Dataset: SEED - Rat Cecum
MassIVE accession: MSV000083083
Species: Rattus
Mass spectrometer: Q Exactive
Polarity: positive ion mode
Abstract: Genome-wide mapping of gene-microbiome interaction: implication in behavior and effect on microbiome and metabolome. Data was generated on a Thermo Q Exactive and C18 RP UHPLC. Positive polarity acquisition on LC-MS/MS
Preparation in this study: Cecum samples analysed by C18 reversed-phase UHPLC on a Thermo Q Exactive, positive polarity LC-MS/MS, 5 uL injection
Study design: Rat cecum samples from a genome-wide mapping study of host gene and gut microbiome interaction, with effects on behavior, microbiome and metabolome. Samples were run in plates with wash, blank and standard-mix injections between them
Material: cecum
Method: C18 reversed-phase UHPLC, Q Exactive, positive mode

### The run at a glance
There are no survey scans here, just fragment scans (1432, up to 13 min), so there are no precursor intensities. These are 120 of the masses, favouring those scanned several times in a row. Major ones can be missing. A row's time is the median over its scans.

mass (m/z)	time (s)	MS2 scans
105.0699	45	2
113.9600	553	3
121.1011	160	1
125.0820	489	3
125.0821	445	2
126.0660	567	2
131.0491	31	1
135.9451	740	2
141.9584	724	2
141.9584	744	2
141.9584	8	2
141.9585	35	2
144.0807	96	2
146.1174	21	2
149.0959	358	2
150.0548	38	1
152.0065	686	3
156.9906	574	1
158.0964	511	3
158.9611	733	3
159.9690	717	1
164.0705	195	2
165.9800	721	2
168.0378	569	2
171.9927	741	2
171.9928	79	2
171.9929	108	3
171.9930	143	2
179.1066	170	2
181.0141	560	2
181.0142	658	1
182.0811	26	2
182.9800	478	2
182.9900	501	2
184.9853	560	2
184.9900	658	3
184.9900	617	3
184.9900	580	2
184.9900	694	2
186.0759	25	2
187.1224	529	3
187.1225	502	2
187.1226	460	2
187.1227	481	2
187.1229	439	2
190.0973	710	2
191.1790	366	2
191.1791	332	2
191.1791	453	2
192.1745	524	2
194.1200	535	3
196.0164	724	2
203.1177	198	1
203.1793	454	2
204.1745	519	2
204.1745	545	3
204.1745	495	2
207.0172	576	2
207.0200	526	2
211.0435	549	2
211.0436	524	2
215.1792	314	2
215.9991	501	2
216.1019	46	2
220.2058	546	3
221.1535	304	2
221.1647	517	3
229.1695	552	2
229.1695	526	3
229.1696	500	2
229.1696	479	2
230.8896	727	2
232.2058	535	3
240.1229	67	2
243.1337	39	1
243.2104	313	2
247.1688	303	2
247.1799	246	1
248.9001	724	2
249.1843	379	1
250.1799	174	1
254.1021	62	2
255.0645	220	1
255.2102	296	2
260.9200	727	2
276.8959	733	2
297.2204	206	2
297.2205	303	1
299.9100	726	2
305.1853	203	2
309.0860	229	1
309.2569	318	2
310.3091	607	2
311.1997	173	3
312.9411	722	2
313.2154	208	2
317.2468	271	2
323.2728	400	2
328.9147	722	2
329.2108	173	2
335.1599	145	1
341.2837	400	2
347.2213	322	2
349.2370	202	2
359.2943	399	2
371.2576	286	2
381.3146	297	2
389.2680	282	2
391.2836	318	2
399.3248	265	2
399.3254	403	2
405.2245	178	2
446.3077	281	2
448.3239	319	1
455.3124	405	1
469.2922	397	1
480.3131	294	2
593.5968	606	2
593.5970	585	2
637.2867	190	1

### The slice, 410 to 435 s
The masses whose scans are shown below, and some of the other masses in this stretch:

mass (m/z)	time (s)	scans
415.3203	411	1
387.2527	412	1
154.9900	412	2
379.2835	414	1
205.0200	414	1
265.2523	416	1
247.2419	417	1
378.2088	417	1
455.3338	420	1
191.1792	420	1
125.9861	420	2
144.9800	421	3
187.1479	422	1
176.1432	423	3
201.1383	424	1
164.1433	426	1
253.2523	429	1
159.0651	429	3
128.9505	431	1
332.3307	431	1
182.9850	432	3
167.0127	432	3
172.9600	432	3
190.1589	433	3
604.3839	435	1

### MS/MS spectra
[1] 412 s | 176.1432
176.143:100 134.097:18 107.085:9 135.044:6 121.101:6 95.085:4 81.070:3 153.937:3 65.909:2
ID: Ion formula C12H18N+; adduct and structure open.
Fragment ions: 81.070 C6H9+ (C6H9N lost); 95.085 C7H11+ (C5H7N lost); 107.085 C8H11+ (C4H7N lost); 121.101 C9H13+ (C3H5N lost); 134.097 C9H12N+ (C3H6 lost); 176.143 C12H18N+ precursor

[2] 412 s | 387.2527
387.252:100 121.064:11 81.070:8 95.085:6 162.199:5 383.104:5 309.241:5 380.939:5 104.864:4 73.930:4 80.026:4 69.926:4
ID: Tentative composition C24H35O4+.

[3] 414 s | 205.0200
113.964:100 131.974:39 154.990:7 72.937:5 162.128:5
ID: Reads as inorganic or metal-containing ion.

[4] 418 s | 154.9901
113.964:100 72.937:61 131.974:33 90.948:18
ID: Reads as inorganic or metal-containing ion.

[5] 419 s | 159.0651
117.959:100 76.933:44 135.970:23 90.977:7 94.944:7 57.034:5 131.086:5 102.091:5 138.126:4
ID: Reads as inorganic or metal-containing ion.

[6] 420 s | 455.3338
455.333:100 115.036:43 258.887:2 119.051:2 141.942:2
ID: Tentative composition C24H48NaO6+.
Fragment ions: 115.036 C3H8NaO3+; 455.333 C24H48NaO6+ precursor

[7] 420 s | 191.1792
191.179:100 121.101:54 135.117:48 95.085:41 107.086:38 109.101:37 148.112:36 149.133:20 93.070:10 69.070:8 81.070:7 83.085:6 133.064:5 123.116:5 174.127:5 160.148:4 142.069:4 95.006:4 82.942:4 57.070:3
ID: Ion formula C14H23+; adduct and structure open.
Fragment ions: 57.070 C4H9+; 69.070 C5H9+; 81.070 C6H9+; 83.085 C6H11+; 93.070 C7H9+ (C7H14 lost); 95.085 C7H11+ (C7H12 lost); 107.086 C8H11+ (C6H12 lost); 109.101 C8H13+ (C6H10 lost); 121.101 C9H13+ (C5H10 lost); 123.116 C9H15+ (C5H8 lost); 135.117 C10H15+ (C4H8 lost); 149.133 C11H17+ (C3H6 lost); 191.179 C14H23+ precursor

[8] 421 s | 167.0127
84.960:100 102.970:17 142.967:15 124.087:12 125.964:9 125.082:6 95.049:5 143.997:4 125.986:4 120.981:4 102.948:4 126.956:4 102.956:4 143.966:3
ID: Reads as inorganic or metal-containing ion.

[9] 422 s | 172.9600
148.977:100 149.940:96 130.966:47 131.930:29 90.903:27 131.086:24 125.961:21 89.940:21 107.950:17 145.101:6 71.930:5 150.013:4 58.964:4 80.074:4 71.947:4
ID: Reads as inorganic or metal-containing ion.

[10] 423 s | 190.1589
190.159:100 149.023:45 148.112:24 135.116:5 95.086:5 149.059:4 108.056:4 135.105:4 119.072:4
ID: Ion formula C13H20N+; adduct and structure open. A better scan would help confirm this.

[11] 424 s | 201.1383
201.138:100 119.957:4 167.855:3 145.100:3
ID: Ion formula C13H17N2+; adduct and structure open. A better scan would help confirm this.

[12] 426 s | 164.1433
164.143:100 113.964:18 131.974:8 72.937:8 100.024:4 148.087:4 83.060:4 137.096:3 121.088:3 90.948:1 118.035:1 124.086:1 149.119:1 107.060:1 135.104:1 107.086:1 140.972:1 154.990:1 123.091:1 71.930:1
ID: Reads as inorganic or metal-containing ion. A better scan would help confirm this.

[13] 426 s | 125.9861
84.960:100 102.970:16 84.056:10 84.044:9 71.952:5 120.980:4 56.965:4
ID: Likely calcium adduct ion: CaC3H4NO2+.

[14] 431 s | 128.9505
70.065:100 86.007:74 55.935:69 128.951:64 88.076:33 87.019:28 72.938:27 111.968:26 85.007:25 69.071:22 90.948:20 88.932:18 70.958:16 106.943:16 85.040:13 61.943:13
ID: Likely iron adduct ion: FeC2H3NO2+. A better scan would help confirm this.

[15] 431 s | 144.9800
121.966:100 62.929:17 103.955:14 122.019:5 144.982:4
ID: Reads as inorganic or metal-containing ion. A better scan would help confirm this.

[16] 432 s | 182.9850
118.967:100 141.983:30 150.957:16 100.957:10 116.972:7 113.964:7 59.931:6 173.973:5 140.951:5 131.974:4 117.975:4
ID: Reads as inorganic or metal-containing ion.

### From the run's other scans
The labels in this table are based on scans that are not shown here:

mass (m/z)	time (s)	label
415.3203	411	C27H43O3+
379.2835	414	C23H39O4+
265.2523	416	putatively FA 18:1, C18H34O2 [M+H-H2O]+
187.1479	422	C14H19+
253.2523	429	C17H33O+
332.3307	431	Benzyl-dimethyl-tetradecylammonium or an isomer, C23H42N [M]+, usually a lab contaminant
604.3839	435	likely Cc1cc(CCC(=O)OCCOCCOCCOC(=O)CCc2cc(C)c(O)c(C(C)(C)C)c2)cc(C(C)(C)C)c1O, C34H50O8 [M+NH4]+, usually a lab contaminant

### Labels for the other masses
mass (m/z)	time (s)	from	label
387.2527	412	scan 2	tentatively C24H35O4+
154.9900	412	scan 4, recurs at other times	probably an inorganic or metal-containing ion (perhaps background, or a peak's tail)
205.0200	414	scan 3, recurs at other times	probably an inorganic or metal-containing ion (perhaps background, or a peak's tail)
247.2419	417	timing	probably [M+H-2H2O]+ of the molecule that gives 265.2523 (putatively FA 18:1)
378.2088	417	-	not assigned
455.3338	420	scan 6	tentatively C24H48NaO6+
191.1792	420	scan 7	C14H23+
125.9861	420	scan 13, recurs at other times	probably a calcium adduct ion (perhaps background, or a peak's tail)
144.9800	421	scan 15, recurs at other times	probably an inorganic or metal-containing ion (perhaps background, or a peak's tail)
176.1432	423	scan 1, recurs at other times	C12H18N+ (perhaps background, or a peak's tail)
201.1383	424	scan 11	probably C13H17N2+
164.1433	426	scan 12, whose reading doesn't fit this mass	not assigned
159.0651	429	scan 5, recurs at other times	probably an inorganic or metal-containing ion (perhaps background, or a peak's tail)
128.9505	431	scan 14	probably an iron adduct ion
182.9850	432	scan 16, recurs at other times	probably an inorganic or metal-containing ion (perhaps background, or a peak's tail)
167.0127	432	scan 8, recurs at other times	probably an inorganic or metal-containing ion (perhaps background, or a peak's tail)
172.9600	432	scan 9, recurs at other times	probably an inorganic or metal-containing ion (perhaps background, or a peak's tail)
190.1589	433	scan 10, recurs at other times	probably C13H20N+ (perhaps background, or a peak's tail)

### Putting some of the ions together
- At 416 s, 2 masses probably come from one molecule, putatively FA 18:1 (C18H34O2): 265.2523 [M+H-H2O]+ and 247.2419 [M+H-2H2O]+.